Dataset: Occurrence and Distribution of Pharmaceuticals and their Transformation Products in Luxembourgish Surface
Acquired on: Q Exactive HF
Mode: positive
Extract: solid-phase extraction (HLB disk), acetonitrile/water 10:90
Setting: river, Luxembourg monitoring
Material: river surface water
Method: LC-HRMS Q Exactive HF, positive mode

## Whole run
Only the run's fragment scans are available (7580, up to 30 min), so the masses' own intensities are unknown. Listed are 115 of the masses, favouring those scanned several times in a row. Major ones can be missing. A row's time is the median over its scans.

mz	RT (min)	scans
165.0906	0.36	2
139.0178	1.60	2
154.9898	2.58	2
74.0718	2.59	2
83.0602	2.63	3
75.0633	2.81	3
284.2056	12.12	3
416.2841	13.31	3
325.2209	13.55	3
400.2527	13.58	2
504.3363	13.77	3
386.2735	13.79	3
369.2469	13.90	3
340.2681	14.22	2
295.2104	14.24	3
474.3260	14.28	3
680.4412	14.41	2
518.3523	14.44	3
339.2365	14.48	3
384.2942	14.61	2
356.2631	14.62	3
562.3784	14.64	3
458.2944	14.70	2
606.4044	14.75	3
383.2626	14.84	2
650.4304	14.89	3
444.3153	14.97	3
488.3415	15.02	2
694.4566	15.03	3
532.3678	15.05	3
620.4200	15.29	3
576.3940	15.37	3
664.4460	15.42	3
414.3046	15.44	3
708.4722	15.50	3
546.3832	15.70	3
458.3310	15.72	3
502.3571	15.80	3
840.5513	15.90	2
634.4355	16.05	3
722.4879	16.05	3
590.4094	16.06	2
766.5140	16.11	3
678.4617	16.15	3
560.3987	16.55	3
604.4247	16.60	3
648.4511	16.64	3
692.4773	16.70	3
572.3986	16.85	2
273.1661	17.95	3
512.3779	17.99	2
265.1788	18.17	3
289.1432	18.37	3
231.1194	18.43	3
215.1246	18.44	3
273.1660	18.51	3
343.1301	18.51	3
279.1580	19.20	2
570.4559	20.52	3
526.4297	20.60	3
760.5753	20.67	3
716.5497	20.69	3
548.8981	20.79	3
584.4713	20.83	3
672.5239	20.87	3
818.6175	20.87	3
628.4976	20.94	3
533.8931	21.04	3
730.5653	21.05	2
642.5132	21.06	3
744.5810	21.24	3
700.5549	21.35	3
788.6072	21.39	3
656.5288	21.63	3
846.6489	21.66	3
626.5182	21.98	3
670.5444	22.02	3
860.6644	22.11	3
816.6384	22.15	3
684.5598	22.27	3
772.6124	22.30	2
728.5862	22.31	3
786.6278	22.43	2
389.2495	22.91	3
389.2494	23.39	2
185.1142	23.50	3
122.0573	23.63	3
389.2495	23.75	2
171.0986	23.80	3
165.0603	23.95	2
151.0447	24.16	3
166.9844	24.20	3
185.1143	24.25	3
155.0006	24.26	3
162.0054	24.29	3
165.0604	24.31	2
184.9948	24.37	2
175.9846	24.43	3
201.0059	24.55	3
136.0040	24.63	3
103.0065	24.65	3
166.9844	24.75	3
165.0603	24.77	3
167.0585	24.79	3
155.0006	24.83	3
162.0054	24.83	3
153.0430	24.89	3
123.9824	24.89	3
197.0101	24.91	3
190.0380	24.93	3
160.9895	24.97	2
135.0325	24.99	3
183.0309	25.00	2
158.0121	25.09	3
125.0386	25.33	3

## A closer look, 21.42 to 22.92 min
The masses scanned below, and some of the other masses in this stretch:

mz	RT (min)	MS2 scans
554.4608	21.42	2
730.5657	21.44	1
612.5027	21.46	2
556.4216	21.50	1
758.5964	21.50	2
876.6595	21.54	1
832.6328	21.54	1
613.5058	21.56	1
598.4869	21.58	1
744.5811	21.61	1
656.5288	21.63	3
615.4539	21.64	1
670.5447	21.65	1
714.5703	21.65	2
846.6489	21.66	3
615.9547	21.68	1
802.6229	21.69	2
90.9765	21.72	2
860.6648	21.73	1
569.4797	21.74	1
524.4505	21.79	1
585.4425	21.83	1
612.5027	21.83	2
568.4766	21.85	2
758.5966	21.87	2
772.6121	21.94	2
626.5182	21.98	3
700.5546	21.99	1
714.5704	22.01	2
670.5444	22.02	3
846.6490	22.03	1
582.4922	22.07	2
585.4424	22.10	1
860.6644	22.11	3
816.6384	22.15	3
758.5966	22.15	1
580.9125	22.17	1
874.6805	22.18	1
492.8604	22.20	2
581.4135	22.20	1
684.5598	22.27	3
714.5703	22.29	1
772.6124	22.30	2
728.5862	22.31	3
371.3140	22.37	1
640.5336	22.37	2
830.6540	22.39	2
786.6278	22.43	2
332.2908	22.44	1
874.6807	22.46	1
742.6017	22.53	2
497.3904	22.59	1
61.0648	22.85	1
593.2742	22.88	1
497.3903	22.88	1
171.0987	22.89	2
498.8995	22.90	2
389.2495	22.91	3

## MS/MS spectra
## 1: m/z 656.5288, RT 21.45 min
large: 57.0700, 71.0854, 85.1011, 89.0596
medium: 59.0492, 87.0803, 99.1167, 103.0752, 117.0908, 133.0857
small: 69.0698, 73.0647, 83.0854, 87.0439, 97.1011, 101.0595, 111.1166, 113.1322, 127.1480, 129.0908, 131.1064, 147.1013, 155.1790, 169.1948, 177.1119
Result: Likely formula C34H70O10 ([M+NH4]+, ion C34H74NO10+).
Peaks: 169.1948 C12H25+ | 155.1790 C11H23+ | 147.1013 C7H15O3+ | 131.1064 C7H15O2+ | 117.0908 C6H13O2+ | 113.1322 C8H17+ | 111.1166 C8H15+ | 103.0752 C5H11O2+ | 99.1167 C7H15+ | 97.1011 C7H13+ | 87.0803 C5H11O+ | 87.0439 C4H7O2+ | 85.1011 C6H13+ | 83.0854 C6H11+ | 73.0647 C4H9O+ | 71.0854 C5H11+ | 69.0698 C5H9+ | 59.0492 C3H7O+ | 57.0700 C4H9+
Possible structures for C34H70O10 [M+NH4]+ (probability): 0.26 CCCCCCCCCCCCOCC(C)OCC(C)OCC(C)OCC(C)OCCOCCOCCOCCOCCO | 0.06 CCCCCCCCCCCCCOCC(C)OCC(C)OCC(C)OCCOCCOCCOCCOCCOCCO | 0.68 something else

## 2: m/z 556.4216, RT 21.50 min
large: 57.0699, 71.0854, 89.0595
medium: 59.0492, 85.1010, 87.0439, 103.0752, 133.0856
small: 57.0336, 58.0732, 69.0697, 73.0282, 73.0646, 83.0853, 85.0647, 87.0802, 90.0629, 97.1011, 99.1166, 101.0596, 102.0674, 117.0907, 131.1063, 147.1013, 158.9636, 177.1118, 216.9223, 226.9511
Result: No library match. Formula candidates: C31H58NO7+, score 0.38. By mass alone: 99.1166 C7H15+, 89.0595 C4H9O2+, 87.0439 C4H7O2+, 85.1010 C6H13+, 71.0854 C5H11+, 59.0492 C3H7O+, 57.0699 C4H9+. Possible markers: 89.0595 (polyethylene glycol unit).

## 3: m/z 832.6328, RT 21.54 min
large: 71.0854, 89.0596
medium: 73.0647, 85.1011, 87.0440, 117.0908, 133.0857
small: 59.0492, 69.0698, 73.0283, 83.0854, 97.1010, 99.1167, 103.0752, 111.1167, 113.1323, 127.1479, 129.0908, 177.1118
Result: Likely formula C42H86O14 ([M+NH4]+, ion C42H90NO14+).
Peaks: 177.1118 C8H17O4+ | 133.0857 C6H13O3+ | 117.0908 C6H13O2+ | 113.1323 C8H17+ | 111.1167 C8H15+ | 99.1167 C7H15+ | 97.1010 C7H13+ | 89.0596 C4H9O2+ | 87.0440 C4H7O2+ | 85.1011 C6H13+ | 83.0854 C6H11+ | 73.0647 C4H9O+ | 71.0854 C5H11+ | 69.0698 C5H9+ | 59.0492 C3H7O+
Possible structures for C42H86O14 [M+NH4]+ (probability): 0.51 CCCCCCCCCCCCCCCCOCCOCCOCCOCCOCCOCCOCCOCCOCCOCCOCCOCCOCCO | 0.49 something else

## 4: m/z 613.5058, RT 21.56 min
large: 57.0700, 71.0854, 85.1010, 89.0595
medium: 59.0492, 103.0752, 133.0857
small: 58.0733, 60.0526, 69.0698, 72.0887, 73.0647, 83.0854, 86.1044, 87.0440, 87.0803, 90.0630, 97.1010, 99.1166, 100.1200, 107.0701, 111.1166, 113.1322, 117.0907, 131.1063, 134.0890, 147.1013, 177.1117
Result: [M+NH4]+ of C32H66O9; a weak lead is CCCCCCCCCCCCOCC(C)OCC(C)OCC(C)OCC(C)OCCOCCOCCOCCO or something close to it. Likely class: Organooxygen compounds. What was isolated is the M+1 isotope of that ion.

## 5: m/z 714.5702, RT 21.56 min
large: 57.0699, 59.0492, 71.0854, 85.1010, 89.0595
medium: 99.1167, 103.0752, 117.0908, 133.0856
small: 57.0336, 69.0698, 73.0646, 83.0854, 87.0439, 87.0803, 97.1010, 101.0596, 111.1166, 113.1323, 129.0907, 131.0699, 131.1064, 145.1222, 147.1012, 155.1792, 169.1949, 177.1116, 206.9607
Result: Likely formula C37H76O11 ([M+NH4]+, ion C37H80NO11+).
Peaks: 169.1949 C12H25+ | 155.1792 C11H23+ | 147.1012 C7H15O3+ | 131.1064 C7H15O2+ | 117.0908 C6H13O2+ | 113.1323 C8H17+ | 111.1166 C8H15+ | 103.0752 C5H11O2+ | 101.0596 C5H9O2+ | 99.1167 C7H15+ | 97.1010 C7H13+ | 87.0803 C5H11O+ | 87.0439 C4H7O2+ | 85.1010 C6H13+ | 83.0854 C6H11+ | 73.0646 C4H9O+ | 71.0854 C5H11+ | 69.0698 C5H9+ | 59.0492 C3H7O+ | 57.0699 C4H9+

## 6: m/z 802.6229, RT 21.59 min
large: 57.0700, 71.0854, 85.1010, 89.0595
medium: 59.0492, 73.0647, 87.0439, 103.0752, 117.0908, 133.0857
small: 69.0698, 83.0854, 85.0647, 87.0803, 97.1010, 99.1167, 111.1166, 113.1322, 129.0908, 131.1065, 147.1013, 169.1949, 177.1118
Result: Likely formula C41H84O13 ([M+NH4]+, ion C41H88NO13+).
Peaks: 177.1118 C8H17O4+ | 133.0857 C6H13O3+ | 131.1065 C7H15O2+ | 117.0908 C6H13O2+ | 113.1322 C8H17+ | 103.0752 C5H11O2+ | 99.1167 C7H15+ | 97.1010 C7H13+ | 89.0595 C4H9O2+ | 87.0803 C5H11O+ | 87.0439 C4H7O2+ | 85.1010 C6H13+ | 83.0854 C6H11+ | 73.0647 C4H9O+ | 71.0854 C5H11+ | 69.0698 C5H9+ | 59.0492 C3H7O+ | 57.0700 C4H9+
Possible structures for C41H84O13 [M+NH4]+ (probability): 0.14 CCCCCCCCCCCCOCC(C)OCC(C)OCC(C)OCC(C)OCC(C)OCCOCCOCCOCCOCCOCCOCCO (in silico) | 0.86 something else

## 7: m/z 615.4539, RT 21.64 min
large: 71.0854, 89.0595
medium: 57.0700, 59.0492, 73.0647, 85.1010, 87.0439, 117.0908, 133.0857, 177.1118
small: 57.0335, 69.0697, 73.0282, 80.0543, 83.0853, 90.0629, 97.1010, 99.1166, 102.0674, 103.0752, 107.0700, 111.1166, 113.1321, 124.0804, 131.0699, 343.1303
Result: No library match. Formula: undetermined. By mass alone: 99.1166 C7H15+, 97.1010 C7H13+, 89.0595 C4H9O2+, 87.0439 C4H7O2+, 85.1010 C6H13+, 71.0854 C5H11+, 59.0492 C3H7O+, 57.0700 C4H9+. Possible markers: 89.0595 (polyethylene glycol unit).

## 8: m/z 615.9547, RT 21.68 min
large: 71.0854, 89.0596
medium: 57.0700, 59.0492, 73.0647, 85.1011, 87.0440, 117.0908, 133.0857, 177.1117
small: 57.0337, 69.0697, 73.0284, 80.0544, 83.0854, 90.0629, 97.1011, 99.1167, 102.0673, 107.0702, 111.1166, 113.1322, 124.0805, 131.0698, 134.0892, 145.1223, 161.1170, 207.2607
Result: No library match. Formula: undetermined. By mass alone: 113.1322 C8H17+, 89.0596 C4H9O2+, 87.0440 C4H7O2+, 85.1011 C6H13+, 83.0854 C6H11+, 71.0854 C5H11+, 69.0697 C5H9+, 59.0492 C3H7O+, 57.0700 C4H9+. Possible markers: 89.0596 (polyethylene glycol unit).

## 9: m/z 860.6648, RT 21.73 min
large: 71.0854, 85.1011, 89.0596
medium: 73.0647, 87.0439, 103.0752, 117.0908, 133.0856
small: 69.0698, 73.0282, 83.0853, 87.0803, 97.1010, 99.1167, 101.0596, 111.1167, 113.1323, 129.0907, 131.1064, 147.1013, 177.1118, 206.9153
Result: Likely formula C44H90O14 ([M+NH4]+, ion C44H94NO14+).
Peaks: 177.1118 C8H17O4+ | 133.0856 C6H13O3+ | 131.1064 C7H15O2+ | 129.0907 C7H13O2+ | 117.0908 C6H13O2+ | 113.1323 C8H17+ | 111.1167 C8H15+ | 103.0752 C5H11O2+ | 101.0596 C5H9O2+ | 99.1167 C7H15+ | 97.1010 C7H13+ | 89.0596 C4H9O2+ | 87.0803 C5H11O+ | 87.0439 C4H7O2+ | 85.1011 C6H13+ | 83.0853 C6H11+ | 73.0647 C4H9O+ | 71.0854 C5H11+ | 69.0698 C5H9+

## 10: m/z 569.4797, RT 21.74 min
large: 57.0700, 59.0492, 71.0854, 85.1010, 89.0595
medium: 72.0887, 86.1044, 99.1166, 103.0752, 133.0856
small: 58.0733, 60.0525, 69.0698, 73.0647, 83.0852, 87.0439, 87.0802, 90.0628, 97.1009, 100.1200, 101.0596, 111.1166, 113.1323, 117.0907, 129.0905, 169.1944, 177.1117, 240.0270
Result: [M+NH4]+ of C30H62O8; a weak lead is CCCCCCCCCCCCCCCCOCCOCCOCCOCCOCCOCCOCCO or something close to it. What was isolated is the M+1 isotope of that ion.

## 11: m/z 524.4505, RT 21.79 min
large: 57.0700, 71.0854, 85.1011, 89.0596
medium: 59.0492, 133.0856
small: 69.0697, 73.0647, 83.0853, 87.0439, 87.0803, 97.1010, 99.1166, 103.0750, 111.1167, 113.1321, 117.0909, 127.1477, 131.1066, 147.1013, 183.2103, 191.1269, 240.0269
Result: Likely formula C28H58O7 ([M+NH4]+, ion C28H62NO7+).
Peaks: 191.1269 C9H19O4+ | 183.2103 C13H27+ | 147.1013 C7H15O3+ | 131.1066 C7H15O2+ | 127.1477 C9H19+ | 117.0909 C6H13O2+ | 113.1321 C8H17+ | 111.1167 C8H15+ | 103.0750 C5H11O2+ | 99.1166 C7H15+ | 97.1010 C7H13+ | 87.0803 C5H11O+ | 87.0439 C4H7O2+ | 85.1011 C6H13+ | 83.0853 C6H11+ | 73.0647 C4H9O+ | 71.0854 C5H11+ | 69.0697 C5H9+ | 59.0492 C3H7O+ | 57.0700 C4H9+
Possible structures for C28H58O7 [M+NH4]+ (probability): 0.49 CCCCCCCCCCCCCCCCOCCOCCOCCOCCOCCOCCO | 0.51 something else

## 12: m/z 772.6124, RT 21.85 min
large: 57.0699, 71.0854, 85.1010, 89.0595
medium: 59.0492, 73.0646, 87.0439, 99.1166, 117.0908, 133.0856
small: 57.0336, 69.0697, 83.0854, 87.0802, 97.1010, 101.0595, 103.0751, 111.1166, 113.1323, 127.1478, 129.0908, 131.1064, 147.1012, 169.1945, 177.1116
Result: Likely formula C40H82O12 ([M+NH4]+, ion C40H86NO12+). Likely class: Organooxygen compounds.
Peaks: 177.1116 C8H17O4+ | 169.1945 C12H25+ | 133.0856 C6H13O3+ | 131.1064 C7H15O2+ | 127.1478 C9H19+ | 117.0908 C6H13O2+ | 113.1323 C8H17+ | 111.1166 C8H15+ | 103.0751 C5H11O2+ | 101.0595 C5H9O2+ | 99.1166 C7H15+ | 97.1010 C7H13+ | 89.0595 C4H9O2+ | 87.0802 C5H11O+ | 87.0439 C4H7O2+ | 85.1010 C6H13+ | 83.0854 C6H11+ | 73.0646 C4H9O+ | 71.0854 C5H11+ | 69.0697 C5H9+ | 59.0492 C3H7O+ | 57.0699 C4H9+
Possible structures for C40H82O12 [M+NH4]+ (probability): 0.56 CCCCCCCCCCCCCCCCCCOCCOCCOCCOCCOCCOCCOCCOCCOCCOCCOCCO | 0.44 something else

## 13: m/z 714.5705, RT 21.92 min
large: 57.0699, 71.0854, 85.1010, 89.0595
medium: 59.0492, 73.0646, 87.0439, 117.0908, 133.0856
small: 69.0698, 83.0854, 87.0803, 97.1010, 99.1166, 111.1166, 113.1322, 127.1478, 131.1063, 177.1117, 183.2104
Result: Likely formula C37H76O11 ([M+NH4]+, ion C37H80NO11+).
Peaks: 127.1478 C9H19+ | 117.0908 C6H13O2+ | 113.1322 C8H17+ | 111.1166 C8H15+ | 99.1166 C7H15+ | 97.1010 C7H13+ | 87.0439 C4H7O2+ | 85.1010 C6H13+ | 83.0854 C6H11+ | 73.0646 C4H9O+ | 71.0854 C5H11+ | 69.0698 C5H9+ | 59.0492 C3H7O+ | 57.0699 C4H9+

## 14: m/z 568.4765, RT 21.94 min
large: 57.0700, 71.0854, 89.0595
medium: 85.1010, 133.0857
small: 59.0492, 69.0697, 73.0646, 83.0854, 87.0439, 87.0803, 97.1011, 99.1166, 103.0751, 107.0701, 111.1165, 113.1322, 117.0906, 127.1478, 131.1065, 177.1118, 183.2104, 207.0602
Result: Likely formula C30H62O8 ([M+NH4]+, ion C30H66NO8+).
Peaks: 131.1065 C7H15O2+ | 127.1478 C9H19+ | 117.0906 C6H13O2+ | 113.1322 C8H17+ | 111.1165 C8H15+ | 107.0701 C4H11O3+ | 103.0751 C5H11O2+ | 99.1166 C7H15+ | 97.1011 C7H13+ | 87.0803 C5H11O+ | 87.0439 C4H7O2+ | 85.1010 C6H13+ | 83.0854 C6H11+ | 73.0646 C4H9O+ | 71.0854 C5H11+ | 69.0697 C5H9+ | 59.0492 C3H7O+ | 57.0700 C4H9+
Possible structures for C30H62O8 [M+NH4]+ (probability): 0.20 CCCCCCCCCCCCCOCC(C)OCC(C)OCC(C)OCCOCCOCCOCCO | 0.05 CCCCCCCCCCCCCOCCOCCOCCOCCOCCOCCOCCOC(C)C | 0.75 something else

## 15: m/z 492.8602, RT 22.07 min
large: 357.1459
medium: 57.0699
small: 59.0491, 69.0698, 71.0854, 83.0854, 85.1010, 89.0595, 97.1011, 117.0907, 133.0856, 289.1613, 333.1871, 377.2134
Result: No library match. Formula: undetermined. By mass alone: 89.0595 C4H9O2+, 85.1010 C6H13+, 71.0854 C5H11+, 69.0698 C5H9+, 59.0491 C3H7O+, 57.0699 C4H9+.

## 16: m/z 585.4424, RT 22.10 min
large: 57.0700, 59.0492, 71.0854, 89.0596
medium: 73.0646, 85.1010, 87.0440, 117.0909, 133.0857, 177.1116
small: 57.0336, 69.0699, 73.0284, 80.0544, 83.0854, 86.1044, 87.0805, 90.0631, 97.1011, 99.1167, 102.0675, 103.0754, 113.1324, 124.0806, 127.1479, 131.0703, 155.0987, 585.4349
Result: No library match. Formula: undetermined. By mass alone: 103.0754 C5H11O2+, 99.1167 C7H15+, 97.1011 C7H13+, 89.0596 C4H9O2+, 87.0440 C4H7O2+, 85.1010 C6H13+, 71.0854 C5H11+, 69.0699 C5H9+, 59.0492 C3H7O+, 57.0700 C4H9+, 57.0336 C3H5O+. Possible markers: 89.0596 (polyethylene glycol unit).

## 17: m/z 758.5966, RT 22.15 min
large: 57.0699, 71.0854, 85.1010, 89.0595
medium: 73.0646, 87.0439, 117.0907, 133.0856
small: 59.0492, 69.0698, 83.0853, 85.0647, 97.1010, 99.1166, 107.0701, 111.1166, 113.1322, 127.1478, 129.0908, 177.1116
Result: Likely formula C39H80O12 ([M+NH4]+, ion C39H84NO12+). Likely class: Organooxygen compounds.
Peaks: 177.1116 C8H17O4+ | 133.0856 C6H13O3+ | 117.0907 C6H13O2+ | 113.1322 C8H17+ | 111.1166 C8H15+ | 99.1166 C7H15+ | 97.1010 C7H13+ | 89.0595 C4H9O2+ | 87.0439 C4H7O2+ | 85.1010 C6H13+ | 83.0853 C6H11+ | 73.0646 C4H9O+ | 71.0854 C5H11+ | 69.0698 C5H9+ | 59.0492 C3H7O+ | 57.0699 C4H9+
Possible structures for C39H80O12 [M+NH4]+ (probability): 0.49 CCCCCCCCCCCCOCC(C)OCC(C)OCC(C)OCC(C)OCC(C)OCCOCCOCCOCCOCCOCCO | 0.51 something else

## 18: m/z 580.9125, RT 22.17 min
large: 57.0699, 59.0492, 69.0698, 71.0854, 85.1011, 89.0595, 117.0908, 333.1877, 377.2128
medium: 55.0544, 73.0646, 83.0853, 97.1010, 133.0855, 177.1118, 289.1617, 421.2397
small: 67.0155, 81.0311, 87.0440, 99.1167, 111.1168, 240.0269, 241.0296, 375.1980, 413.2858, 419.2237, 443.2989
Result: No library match. Formula: undetermined. By mass alone: 111.1168 C8H15+, 99.1167 C7H15+, 97.1010 C7H13+, 89.0595 C4H9O2+, 87.0440 C4H7O2+, 85.1011 C6H13+, 83.0853 C6H11+, 71.0854 C5H11+, 69.0698 C5H9+, 59.0492 C3H7O+, 57.0699 C4H9+, 55.0544 C4H7+. Possible markers: 89.0595 (polyethylene glycol unit).

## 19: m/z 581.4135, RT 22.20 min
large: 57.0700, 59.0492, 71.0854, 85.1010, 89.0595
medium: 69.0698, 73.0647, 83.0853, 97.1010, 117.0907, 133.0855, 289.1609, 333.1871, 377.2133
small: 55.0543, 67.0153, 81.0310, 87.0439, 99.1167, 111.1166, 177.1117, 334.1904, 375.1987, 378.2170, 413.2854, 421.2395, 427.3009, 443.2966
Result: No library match. Formula: undetermined. By mass alone: 111.1166 C8H15+, 99.1167 C7H15+, 97.1010 C7H13+, 89.0595 C4H9O2+, 87.0439 C4H7O2+, 85.1010 C6H13+, 83.0853 C6H11+, 71.0854 C5H11+, 69.0698 C5H9+, 59.0492 C3H7O+, 57.0700 C4H9+, 55.0543 C4H7+. Possible markers: 89.0595 (polyethylene glycol unit).

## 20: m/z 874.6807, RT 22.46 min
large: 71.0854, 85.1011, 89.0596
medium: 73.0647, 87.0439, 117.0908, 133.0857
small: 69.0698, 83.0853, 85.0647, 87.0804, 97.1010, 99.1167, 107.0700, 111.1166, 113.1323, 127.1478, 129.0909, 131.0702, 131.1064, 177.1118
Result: Best ion formula, uncertain: C45H96NO14+.
Peaks: 177.1118 C8H17O4+ | 133.0857 C6H13O3+ | 117.0908 C6H13O2+ | 113.1323 C8H17+ | 111.1166 C8H15+ | 99.1167 C7H15+ | 97.1010 C7H13+ | 89.0596 C4H9O2+ | 87.0439 C4H7O2+ | 85.1011 C6H13+ | 83.0853 C6H11+ | 73.0647 C4H9O+ | 71.0854 C5H11+ | 69.0698 C5H9+

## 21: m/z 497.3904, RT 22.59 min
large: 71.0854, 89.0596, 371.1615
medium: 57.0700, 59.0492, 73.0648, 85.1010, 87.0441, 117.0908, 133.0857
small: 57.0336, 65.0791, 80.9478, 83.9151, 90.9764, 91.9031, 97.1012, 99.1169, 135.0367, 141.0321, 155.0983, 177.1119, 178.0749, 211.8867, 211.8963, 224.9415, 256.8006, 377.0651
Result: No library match. Formula: undetermined. By mass alone: 99.1169 C7H15+, 97.1012 C7H13+, 89.0596 C4H9O2+, 87.0441 C4H7O2+, 85.1010 C6H13+, 73.0648 C4H9O+, 71.0854 C5H11+, 59.0492 C3H7O+, 57.0700 C4H9+, 57.0336 C3H5O+. Possible markers: 89.0596 (polyethylene glycol unit).

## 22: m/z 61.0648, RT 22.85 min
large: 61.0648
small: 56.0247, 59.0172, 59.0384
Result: Best ion formula, uncertain: C3H9O+.

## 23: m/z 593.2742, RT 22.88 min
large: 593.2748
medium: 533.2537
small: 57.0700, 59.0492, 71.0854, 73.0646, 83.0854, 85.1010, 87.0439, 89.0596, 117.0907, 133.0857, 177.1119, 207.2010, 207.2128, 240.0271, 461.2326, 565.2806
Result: Best ion formula, uncertain: C35H37N4O5+.
Peaks: 593.2748 C35H37N4O5+ precursor | 533.2537 C33H33N4O3+ (C2H4O2 lost) | 117.0907 C6H13O2+ | 87.0439 C4H7O2+ | 85.1010 C6H13+ | 73.0646 C4H9O+ | 71.0854 C5H11+ | 59.0492 C3H7O+ | 57.0700 C4H9+

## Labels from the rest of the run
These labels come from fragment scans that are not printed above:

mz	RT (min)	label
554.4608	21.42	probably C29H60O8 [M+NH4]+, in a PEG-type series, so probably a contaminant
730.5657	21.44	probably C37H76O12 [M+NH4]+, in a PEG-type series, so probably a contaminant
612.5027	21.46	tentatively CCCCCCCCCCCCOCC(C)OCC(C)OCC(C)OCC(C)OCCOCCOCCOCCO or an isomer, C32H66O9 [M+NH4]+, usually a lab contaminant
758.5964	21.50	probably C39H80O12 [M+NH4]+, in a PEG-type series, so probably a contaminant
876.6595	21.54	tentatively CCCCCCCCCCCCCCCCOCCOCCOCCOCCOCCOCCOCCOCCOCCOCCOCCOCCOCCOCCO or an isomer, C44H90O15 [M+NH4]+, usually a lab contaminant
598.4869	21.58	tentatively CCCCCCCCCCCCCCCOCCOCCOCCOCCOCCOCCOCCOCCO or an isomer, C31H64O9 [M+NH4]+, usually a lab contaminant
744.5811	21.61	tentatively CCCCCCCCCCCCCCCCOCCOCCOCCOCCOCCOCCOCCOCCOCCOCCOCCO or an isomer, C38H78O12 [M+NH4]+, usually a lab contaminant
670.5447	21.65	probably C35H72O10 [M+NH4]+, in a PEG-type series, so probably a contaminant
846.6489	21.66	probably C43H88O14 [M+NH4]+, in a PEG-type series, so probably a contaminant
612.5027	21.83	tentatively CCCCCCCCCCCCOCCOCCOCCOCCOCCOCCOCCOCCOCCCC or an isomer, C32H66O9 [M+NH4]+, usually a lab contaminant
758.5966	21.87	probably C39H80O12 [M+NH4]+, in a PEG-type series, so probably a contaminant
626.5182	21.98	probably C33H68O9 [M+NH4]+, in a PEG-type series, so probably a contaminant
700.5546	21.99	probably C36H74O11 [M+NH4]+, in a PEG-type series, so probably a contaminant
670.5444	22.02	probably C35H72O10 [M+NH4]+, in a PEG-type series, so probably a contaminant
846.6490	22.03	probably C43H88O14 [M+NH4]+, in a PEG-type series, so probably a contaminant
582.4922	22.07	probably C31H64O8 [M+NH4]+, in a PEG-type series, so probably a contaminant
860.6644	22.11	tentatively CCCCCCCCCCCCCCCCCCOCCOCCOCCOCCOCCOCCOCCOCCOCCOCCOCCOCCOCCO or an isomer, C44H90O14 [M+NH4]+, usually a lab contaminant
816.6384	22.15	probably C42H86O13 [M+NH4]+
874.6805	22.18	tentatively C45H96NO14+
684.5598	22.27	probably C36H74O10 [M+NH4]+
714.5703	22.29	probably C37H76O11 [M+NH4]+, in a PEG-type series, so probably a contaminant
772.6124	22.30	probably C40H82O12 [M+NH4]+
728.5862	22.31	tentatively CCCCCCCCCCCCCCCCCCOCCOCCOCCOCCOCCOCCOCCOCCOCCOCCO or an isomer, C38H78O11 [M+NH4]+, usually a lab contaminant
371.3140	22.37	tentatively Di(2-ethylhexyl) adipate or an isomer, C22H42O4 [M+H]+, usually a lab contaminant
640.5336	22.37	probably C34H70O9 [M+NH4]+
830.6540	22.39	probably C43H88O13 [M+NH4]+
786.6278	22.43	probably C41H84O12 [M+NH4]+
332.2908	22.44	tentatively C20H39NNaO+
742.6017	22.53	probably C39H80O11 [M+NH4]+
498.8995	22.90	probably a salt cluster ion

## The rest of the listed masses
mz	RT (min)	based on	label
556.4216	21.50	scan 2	unknown
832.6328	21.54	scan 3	probably C42H86O14 [M+NH4]+, in a PEG-type series, so probably a contaminant
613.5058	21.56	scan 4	perhaps an isotope peak of C32H70NO9+
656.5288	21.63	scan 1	probably C34H70O10 [M+NH4]+, in a PEG-type series, so probably a contaminant
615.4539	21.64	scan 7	unknown
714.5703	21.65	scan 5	probably C37H76O11 [M+NH4]+, in a PEG-type series, so probably a contaminant
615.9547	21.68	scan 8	unknown
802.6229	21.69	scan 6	probably C41H84O13 [M+NH4]+, in a PEG-type series, so probably a contaminant
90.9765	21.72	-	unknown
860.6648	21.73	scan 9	probably C44H90O14 [M+NH4]+
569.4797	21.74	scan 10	perhaps an isotope peak of C30H66NO8+
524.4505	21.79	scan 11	probably C28H58O7 [M+NH4]+, in a PEG-type series, so probably a contaminant
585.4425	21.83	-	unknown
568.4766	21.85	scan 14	probably C30H62O8 [M+NH4]+, in a PEG-type series, so probably a contaminant
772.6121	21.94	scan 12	probably C40H82O12 [M+NH4]+
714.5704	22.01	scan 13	probably C37H76O11 [M+NH4]+, in a PEG-type series, so probably a contaminant
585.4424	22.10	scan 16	unknown
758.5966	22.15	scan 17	probably C39H80O12 [M+NH4]+, in a PEG-type series, so probably a contaminant
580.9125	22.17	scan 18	unknown
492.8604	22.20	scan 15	unknown
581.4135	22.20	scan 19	unknown
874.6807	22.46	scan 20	tentatively C45H96NO14+
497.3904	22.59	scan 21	unknown
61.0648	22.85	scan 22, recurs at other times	tentatively C3H9O+ (perhaps background, or a peak's tail)
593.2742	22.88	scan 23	tentatively C35H37N4O5+
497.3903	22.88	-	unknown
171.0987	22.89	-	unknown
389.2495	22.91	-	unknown